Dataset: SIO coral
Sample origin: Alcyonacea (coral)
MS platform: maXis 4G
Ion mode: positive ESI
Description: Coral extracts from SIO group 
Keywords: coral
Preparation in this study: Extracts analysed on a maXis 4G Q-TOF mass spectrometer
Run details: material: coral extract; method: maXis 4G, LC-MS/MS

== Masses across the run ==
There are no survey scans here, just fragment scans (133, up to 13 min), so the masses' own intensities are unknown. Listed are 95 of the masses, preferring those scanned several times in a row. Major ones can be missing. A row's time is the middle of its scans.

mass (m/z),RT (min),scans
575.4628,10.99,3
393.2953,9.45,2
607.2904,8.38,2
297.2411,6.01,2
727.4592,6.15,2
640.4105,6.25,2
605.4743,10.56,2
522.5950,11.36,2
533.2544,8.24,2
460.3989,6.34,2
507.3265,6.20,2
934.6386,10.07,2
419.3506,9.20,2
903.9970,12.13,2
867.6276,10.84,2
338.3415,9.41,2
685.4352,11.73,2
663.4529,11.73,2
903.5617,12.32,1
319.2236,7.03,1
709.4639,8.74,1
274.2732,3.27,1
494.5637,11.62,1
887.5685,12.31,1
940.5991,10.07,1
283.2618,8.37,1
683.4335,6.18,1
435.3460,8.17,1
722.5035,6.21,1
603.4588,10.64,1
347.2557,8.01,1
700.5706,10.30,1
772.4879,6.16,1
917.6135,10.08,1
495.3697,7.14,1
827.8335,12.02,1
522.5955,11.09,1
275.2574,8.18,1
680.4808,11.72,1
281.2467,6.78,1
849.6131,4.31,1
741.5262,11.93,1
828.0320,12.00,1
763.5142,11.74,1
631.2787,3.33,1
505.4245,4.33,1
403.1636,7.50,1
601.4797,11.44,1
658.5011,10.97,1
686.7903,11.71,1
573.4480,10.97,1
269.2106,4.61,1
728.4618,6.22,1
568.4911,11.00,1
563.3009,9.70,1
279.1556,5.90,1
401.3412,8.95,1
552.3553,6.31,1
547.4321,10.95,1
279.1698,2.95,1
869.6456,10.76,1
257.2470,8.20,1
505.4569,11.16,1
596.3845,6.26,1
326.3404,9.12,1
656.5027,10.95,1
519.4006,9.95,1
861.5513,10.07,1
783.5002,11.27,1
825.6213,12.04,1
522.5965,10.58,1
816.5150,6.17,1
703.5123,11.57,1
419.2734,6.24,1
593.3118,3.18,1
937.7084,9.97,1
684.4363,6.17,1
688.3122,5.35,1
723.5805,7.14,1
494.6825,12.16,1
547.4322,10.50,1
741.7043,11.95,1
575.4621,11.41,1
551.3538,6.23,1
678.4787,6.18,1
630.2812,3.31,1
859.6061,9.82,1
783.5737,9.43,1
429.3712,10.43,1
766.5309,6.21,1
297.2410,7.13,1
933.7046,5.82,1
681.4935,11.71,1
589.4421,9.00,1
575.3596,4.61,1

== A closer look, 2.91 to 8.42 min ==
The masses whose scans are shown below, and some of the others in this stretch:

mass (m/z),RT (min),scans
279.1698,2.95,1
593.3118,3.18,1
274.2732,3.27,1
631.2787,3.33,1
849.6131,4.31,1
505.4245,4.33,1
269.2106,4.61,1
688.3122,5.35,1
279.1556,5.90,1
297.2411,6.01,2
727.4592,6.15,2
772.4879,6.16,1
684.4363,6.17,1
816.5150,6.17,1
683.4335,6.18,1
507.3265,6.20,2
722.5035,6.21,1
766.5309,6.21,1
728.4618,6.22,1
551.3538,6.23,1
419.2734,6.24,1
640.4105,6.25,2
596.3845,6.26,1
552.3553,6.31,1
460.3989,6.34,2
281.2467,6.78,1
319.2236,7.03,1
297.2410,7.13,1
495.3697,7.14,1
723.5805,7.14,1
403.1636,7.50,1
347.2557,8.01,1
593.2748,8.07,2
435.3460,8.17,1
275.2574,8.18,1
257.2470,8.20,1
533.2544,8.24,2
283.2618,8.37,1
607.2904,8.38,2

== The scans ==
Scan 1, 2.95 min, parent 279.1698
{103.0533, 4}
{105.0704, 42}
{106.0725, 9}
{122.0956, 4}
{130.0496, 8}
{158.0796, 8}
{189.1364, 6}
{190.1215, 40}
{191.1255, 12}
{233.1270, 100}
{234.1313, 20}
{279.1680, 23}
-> C15H22N2O3, [M+H]+: santacruzamate A or an isomer (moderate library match). CCOC(=O)NCCCC(=O)NCCc1ccccc1. Belongs to Carboxylic acids and derivatives.
Peaks: 279.1680 = C15H23N2O3+ (precursor); 233.1270 = C13H17N2O2+ loss of C2H6O; 190.1215 = C12H16NO+ loss of C3H7NO2; 130.0496 = C5H8NO3+ loss of C10H15N; 122.0956 = C8H12N+ loss of C7H11NO3; 105.0704 = C8H9+ loss of C7H14N2O3

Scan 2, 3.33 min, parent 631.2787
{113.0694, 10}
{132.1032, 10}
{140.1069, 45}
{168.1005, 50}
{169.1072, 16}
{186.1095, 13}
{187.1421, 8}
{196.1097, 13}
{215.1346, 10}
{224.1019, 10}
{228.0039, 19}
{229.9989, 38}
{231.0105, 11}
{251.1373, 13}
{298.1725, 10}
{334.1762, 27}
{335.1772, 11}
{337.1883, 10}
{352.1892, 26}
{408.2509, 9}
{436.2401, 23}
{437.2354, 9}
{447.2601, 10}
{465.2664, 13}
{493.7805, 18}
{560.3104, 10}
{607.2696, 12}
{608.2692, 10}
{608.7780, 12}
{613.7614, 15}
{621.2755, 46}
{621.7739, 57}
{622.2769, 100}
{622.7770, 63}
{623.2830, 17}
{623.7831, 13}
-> Low-mass fragments fit 169.1072 C7H13N4O+, 140.1069 C8H14NO+.

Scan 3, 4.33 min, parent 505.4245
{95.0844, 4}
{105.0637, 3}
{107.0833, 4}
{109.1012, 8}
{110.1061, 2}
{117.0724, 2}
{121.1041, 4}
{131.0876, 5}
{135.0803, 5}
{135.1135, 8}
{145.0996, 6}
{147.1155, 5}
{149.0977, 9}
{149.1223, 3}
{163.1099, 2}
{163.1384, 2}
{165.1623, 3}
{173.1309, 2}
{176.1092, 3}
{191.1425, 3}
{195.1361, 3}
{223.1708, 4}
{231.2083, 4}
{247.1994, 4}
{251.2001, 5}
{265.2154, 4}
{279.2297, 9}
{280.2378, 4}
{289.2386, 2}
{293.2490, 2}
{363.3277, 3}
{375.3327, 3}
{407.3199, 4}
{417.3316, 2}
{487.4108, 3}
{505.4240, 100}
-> Best ion formula, uncertain: C32H57O4+.

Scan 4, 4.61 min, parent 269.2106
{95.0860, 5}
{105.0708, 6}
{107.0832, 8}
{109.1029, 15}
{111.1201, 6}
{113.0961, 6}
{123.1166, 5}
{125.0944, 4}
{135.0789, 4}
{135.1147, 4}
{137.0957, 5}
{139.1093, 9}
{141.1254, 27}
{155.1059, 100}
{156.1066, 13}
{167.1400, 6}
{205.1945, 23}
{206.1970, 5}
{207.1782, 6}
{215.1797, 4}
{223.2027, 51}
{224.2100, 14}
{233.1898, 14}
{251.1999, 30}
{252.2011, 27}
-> Best ion formula, uncertain: C16H29O3+. This spectrum alone may not be enough to confirm it. Estimated probability 0.63.
Peaks: 251.1999 = C16H27O2+ loss of H2O; 233.1898 = C16H25O+ loss of 2 H2O; 215.1797 = C16H23+ loss of 3 H2O; 205.1945 = C15H25+ loss of CH2O2 + H2O; 155.1059 = C9H15O2+ loss of C7H14O; 137.0957 = C9H13O+ loss of C7H16O2; 123.1166 = C9H15+ loss of C7H14O3; 113.0961 = C7H13O+ loss of C9H16O2; 95.0860 = C7H11+ loss of C9H18O3

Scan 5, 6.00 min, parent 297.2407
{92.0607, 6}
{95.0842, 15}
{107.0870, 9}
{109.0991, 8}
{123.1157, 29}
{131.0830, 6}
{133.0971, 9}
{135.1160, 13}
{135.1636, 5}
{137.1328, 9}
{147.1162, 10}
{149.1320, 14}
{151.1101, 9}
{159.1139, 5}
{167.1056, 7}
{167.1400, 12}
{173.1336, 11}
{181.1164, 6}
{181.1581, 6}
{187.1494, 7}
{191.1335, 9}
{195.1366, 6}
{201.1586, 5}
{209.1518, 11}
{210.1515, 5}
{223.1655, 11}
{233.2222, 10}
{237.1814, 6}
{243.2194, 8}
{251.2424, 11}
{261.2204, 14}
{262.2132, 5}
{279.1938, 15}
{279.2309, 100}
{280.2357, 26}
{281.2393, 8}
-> Best ion formula, uncertain: C18H33O3+. Estimated probability 0.84.
Peaks: 279.2309 = C18H31O2+ loss of H2O; 261.2204 = C18H29O+ loss of 2 H2O; 209.1518 = C13H21O2+ loss of C5H12O; 195.1366 = C12H19O2+ loss of C6H14O; 181.1581 = C12H21O+ loss of C6H12O2; 167.1056 = C10H15O2+ loss of C8H18O; 149.1320 = C11H17+ loss of C7H16O3; 147.1162 = C11H15+; 137.1328 = C10H17+ loss of C8H16O3; 135.1160 = C10H15+ loss of C8H18O3; 123.1157 = C9H15+ loss of C9H18O3

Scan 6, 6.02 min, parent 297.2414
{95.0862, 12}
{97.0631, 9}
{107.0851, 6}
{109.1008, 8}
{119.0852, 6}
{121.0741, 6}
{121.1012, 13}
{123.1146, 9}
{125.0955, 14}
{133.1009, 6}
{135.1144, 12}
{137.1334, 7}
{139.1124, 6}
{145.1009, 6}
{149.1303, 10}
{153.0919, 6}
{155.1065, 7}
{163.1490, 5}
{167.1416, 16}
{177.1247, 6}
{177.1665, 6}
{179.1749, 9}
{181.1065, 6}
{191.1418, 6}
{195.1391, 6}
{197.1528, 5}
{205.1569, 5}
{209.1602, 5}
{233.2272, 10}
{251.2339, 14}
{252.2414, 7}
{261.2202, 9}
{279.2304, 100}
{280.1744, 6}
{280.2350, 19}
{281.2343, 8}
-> Composition C18H33O3+; not identified further. Estimated probability 1.00.
Peaks: 279.2304 = C18H31O2+ loss of H2O; 261.2202 = C18H29O+ loss of 2 H2O; 197.1528 = C12H21O2+ loss of C6H12O; 167.1416 = C11H19O+ loss of C7H14O2; 155.1065 = C9H15O2+ loss of C9H18O; 145.1009 = C11H13+; 133.1009 = C10H13+; 125.0955 = C8H13O+ loss of C10H20O2; 121.1012 = C9H13+ loss of C9H20O3; 119.0852 = C9H11+; 109.1008 = C8H13+ loss of C10H20O3; 107.0851 = C8H11+ loss of C10H22O3; 95.0862 = C7H11+

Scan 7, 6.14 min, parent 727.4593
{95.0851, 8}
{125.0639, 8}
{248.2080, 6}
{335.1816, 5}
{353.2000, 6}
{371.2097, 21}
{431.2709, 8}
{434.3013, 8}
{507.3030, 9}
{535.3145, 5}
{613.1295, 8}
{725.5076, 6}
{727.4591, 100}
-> Composition C37H68NaO12+; not identified further. Another ion of the same compound would help confirm this.

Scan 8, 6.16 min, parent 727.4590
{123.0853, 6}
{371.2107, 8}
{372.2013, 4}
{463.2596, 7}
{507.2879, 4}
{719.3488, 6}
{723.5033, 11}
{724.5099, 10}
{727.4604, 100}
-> Composition C37H68NaO12+; not identified further. Another ion of the same compound would help confirm this.

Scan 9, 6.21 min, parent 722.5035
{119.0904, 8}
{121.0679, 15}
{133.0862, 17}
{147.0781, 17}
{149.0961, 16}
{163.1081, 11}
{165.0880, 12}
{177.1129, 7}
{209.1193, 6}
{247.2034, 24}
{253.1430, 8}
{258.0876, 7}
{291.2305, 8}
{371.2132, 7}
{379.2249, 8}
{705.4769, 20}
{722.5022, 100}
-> Composition C37H72NO12+; not identified further. Estimated probability 0.95.
Peaks: 722.5022 = C37H72NO12+ (precursor); 705.4769 = C37H69O12+ loss of NH3; 379.2249 = C25H31O3+; 291.2305 = C19H31O2+; 258.0876 = C15H14O4+•; 253.1430 = C14H21O4+; 209.1193 = C15H15N+•; 149.0961 = C10H13O+; 133.0862 = C6H13O3+

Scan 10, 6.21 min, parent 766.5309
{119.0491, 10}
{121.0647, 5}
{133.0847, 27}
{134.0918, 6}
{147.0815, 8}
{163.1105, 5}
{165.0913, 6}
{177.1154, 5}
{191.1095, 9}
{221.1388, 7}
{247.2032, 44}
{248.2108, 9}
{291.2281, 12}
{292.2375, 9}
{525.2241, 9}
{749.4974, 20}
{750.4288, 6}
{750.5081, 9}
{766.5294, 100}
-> Best ion formula, uncertain: C39H76NO13+.

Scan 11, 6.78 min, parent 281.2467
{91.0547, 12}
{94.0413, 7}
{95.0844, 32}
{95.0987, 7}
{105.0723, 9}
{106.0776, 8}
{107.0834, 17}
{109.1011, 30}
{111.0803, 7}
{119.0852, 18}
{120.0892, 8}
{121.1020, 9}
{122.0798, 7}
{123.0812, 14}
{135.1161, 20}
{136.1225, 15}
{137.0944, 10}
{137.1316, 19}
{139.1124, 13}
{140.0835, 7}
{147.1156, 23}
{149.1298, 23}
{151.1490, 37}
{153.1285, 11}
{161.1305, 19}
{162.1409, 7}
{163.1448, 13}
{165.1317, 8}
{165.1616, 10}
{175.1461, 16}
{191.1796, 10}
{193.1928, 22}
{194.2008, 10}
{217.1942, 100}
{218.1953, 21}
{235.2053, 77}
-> Tentatively the lipid FA 16:2 ethyl ester (C18H32O2, [M+H]+). Estimated probability 0.58.
Peaks: 235.2053 = C16H27O+ loss of C2H6O; 217.1942 = C16H25+; 191.1796 = C14H23+ loss of C4H10O2; 147.1156 = C11H15+; 137.1316 = C10H17+ loss of C8H16O2; 135.1161 = C10H15+ loss of C8H18O2; 119.0852 = C9H11+; 111.0803 = C7H11O+ loss of C11H22O; 109.1011 = C8H13+ loss of C10H20O2; 95.0844 = C7H11+ loss of C11H22O2; 91.0547 = C7H7+

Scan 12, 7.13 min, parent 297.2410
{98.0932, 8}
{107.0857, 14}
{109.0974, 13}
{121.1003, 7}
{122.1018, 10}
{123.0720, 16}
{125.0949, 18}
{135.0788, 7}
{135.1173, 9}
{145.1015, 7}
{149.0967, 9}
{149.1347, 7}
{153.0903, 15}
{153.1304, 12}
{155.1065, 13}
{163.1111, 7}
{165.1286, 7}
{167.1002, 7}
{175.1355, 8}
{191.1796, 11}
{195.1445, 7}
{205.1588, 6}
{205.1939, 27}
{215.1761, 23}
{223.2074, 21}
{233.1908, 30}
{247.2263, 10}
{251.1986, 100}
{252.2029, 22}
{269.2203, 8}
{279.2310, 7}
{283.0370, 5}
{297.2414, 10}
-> C18H33O3+; most likely C18H32O3 as [M+H]+. No structure assigned. Estimated probability 0.74.
Peaks: 297.2414 = C18H33O3+ (precursor); 279.2310 = C18H31O2+ loss of H2O; 251.1986 = C16H27O2+ loss of C2H6O; 247.2263 = C14H31O3+ loss of C4H2; 205.1939 = C15H25+ loss of C3H8O3; 191.1796 = C14H23+ loss of C4H10O3; 163.1111 = C11H15O+; 155.1065 = C9H15O2+ loss of C9H18O; 153.0903 = C9H13O2+ loss of C9H20O; 145.1015 = C11H13+; 135.1173 = C10H15+ loss of C8H18O3; 125.0949 = C8H13O+ loss of C10H20O2; 121.1003 = C9H13+ loss of C9H20O3; 107.0857 = C8H11+ loss of C10H22O3

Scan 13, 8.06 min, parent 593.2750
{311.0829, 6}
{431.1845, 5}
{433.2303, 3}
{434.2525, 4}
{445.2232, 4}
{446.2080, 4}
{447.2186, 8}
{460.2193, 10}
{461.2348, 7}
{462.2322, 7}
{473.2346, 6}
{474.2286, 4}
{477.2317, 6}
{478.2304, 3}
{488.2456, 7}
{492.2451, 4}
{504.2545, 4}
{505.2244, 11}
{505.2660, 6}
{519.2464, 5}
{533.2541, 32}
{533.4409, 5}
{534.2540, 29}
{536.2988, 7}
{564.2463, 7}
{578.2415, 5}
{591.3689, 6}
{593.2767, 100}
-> Best ion formula, uncertain: C35H37N4O5+. Estimated probability 0.79. Class: Tetrapyrroles and derivatives.
Peaks: 593.2767 = C35H37N4O5+ (precursor); 564.2463 = C34H34N3O5+ loss of CH3N; 533.2541 = C33H33N4O3+ loss of C2H4O2; 505.2244 = C31H29N4O3+ loss of C4H8O2; 488.2456 = C33H32N2O2+•; 478.2304 = C27H32N3O5+ loss of C8H5N; 474.2286 = C32H30N2O2+•; 461.2348 = C32H31NO2+•; 460.2193 = C27H30N3O4+ loss of C8H7NO; 445.2232 = C26H29N4O3+ loss of C9H8O2

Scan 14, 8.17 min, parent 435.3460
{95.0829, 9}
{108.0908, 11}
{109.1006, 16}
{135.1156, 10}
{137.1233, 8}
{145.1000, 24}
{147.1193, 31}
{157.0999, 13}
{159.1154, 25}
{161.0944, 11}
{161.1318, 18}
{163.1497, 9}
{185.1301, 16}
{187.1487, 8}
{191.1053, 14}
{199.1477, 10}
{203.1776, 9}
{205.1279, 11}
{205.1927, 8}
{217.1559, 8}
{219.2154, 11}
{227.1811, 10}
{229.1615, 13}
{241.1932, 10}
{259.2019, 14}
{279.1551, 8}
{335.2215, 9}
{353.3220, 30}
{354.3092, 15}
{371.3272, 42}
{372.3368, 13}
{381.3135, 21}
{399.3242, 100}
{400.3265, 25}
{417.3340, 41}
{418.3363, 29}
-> Composition C27H47O4+; not identified further. Estimated probability 1.00. Class: Steroids and steroid derivatives.
Peaks: 417.3340 = C27H45O3+ loss of H2O; 399.3242 = C27H43O2+ loss of 2 H2O; 381.3135 = C27H41O+ loss of 3 H2O; 372.3368 = C26H44O+•; 335.2215 = C20H31O4+ loss of C7H16; 199.1477 = C15H19+; 191.1053 = C12H15O2+; 161.1318 = C12H17+; 159.1154 = C12H15+; 157.0999 = C12H13+; 145.1000 = C11H13+; 135.1156 = C10H15+; 109.1006 = C8H13+

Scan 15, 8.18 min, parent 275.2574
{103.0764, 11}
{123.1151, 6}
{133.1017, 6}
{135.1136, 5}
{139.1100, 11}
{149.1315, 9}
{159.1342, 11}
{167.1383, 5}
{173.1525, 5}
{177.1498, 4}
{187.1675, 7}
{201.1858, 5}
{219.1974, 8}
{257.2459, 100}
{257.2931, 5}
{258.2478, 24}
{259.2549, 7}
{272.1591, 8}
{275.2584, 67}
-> Composition C16H35O3+; not identified further. Another ion of the same compound would help confirm this. Estimated probability 0.95.
Peaks: 275.2584 = C16H35O3+ (precursor); 257.2459 = C16H33O2+ loss of H2O; 173.1525 = C10H21O2+ loss of C6H14O; 149.1315 = C11H17+

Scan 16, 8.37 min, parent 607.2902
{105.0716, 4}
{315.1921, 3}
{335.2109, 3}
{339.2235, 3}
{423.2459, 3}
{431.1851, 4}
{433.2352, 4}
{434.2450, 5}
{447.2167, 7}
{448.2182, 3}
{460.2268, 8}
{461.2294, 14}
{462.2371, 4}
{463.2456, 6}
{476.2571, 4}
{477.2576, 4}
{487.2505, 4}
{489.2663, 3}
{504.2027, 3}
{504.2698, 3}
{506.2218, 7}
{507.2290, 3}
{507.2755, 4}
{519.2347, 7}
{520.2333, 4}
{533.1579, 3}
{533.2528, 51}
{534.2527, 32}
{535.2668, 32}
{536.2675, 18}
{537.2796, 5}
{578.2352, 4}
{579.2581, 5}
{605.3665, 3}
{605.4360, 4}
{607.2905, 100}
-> Best ion formula, uncertain: C36H39N4O5+. Another ion of the same compound would help confirm this. Estimated probability 0.69.
Peaks: 607.2905 = C36H39N4O5+ (precursor); 579.2581 = C34H35N4O5+ loss of C2H4; 536.2675 = C34H36N2O4+•; 535.2668 = C33H35N4O3+ loss of C3H4O2; 533.2528 = C33H33N4O3+ loss of C3H6O2; 519.2347 = C32H31N4O3+ loss of C4H8O2; 507.2755 = C32H35N4O2+ loss of C4H4O3; 506.2218 = C35H28N3O+; 476.2571 = C33H34NO2+ loss of C3H5N3O3; 462.2371 = C27H32N3O4+ loss of C9H7NO; 460.2268 = C32H30NO2+ loss of C4H9N3O3; 335.2109 = C22H27N2O+; 315.1921 = C15H27N2O5+

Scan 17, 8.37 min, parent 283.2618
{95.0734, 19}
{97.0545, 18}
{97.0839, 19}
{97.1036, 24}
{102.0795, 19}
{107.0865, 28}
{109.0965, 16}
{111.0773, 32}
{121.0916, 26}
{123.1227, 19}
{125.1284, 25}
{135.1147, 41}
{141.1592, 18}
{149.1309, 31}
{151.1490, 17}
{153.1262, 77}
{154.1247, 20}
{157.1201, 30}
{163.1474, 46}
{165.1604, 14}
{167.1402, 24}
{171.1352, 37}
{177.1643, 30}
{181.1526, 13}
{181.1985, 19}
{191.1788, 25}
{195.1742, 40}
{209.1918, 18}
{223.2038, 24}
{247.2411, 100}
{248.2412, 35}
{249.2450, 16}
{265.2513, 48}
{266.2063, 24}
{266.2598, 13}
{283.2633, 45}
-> Composition C18H35O2+; not identified further. Much of the strong signal is not assigned to this ion.

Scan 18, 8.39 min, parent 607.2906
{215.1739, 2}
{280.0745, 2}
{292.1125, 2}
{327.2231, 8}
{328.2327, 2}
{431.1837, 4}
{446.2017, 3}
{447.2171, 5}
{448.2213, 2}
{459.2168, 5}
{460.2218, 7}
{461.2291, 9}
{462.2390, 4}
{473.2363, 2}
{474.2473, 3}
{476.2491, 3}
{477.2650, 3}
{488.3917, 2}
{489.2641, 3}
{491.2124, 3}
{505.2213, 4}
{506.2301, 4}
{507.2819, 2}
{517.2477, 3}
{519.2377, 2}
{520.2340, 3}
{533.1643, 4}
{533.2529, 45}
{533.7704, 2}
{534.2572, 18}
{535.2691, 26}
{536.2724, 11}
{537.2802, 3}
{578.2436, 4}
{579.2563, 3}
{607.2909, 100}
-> Best ion formula, uncertain: C36H39N4O5+. Another ion of the same compound would help confirm this. Estimated probability 0.70.
Peaks: 607.2909 = C36H39N4O5+ (precursor); 579.2563 = C34H35N4O5+ loss of C2H4; 535.2691 = C33H35N4O3+ loss of C3H4O2; 533.2529 = C33H33N4O3+ loss of C3H6O2; 519.2377 = C32H31N4O3+ loss of C4H8O2; 517.2477 = C34H33N2O3+ loss of C2H6N2O2; 506.2301 = C33H32NO4+ loss of C3H7N3O; 505.2213 = C31H29N4O3+ loss of C5H10O2; 491.2124 = C35H27N2O+; 460.2218 = C27H30N3O4+ loss of C9H9NO; 292.1125 = C22H14N+; 215.1739 = C11H23N2O2+

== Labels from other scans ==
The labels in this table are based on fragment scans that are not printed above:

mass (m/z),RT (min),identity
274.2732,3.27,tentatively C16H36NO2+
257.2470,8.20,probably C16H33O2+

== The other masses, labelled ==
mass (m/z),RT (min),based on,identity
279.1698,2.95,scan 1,"tentatively santacruzamate A or an isomer, C15H22N2O3 [M+H]+"
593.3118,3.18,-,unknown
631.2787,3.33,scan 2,unknown
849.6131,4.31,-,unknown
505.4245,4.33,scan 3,tentatively C32H57O4+
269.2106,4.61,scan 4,tentatively C16H29O3+
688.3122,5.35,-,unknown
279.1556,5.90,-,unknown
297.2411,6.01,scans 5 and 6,tentatively C18H33O3+
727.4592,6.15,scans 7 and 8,probably C37H68NaO12+
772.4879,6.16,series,"probably a PEG-type polymer or detergent, in a series 44.026 Da apart in neutral mass"
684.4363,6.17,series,"probably a PEG-type polymer or detergent, in a series 44.026 Da apart in neutral mass"
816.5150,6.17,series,"probably a PEG-type polymer or detergent, in a series 44.026 Da apart in neutral mass"
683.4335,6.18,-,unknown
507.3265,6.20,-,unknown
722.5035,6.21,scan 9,C37H72NO12+
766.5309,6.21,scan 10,tentatively C39H76NO13+
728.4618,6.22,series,"probably a PEG-type polymer or detergent, in a series 44.026 Da apart in neutral mass"
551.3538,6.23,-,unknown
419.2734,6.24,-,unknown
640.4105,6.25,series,"probably a PEG-type polymer or detergent, in a series 44.026 Da apart in neutral mass"
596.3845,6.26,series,"probably a PEG-type polymer or detergent, in a series 44.026 Da apart in neutral mass"
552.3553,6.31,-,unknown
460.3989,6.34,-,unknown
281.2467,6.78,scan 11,"tentatively FA 16:2 ethyl ester, C18H32O2 [M+H]+"
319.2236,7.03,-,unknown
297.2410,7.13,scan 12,probably C18H32O3 [M+H]+
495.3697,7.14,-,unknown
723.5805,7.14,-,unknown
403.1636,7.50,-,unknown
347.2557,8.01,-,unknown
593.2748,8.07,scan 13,tentatively C35H37N4O5+
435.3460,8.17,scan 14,C27H47O4+
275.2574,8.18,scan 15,probably C16H35O3+
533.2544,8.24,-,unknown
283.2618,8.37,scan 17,probably C18H35O2+ (the spectrum may be mixed)
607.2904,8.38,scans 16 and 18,tentatively C36H39N4O5+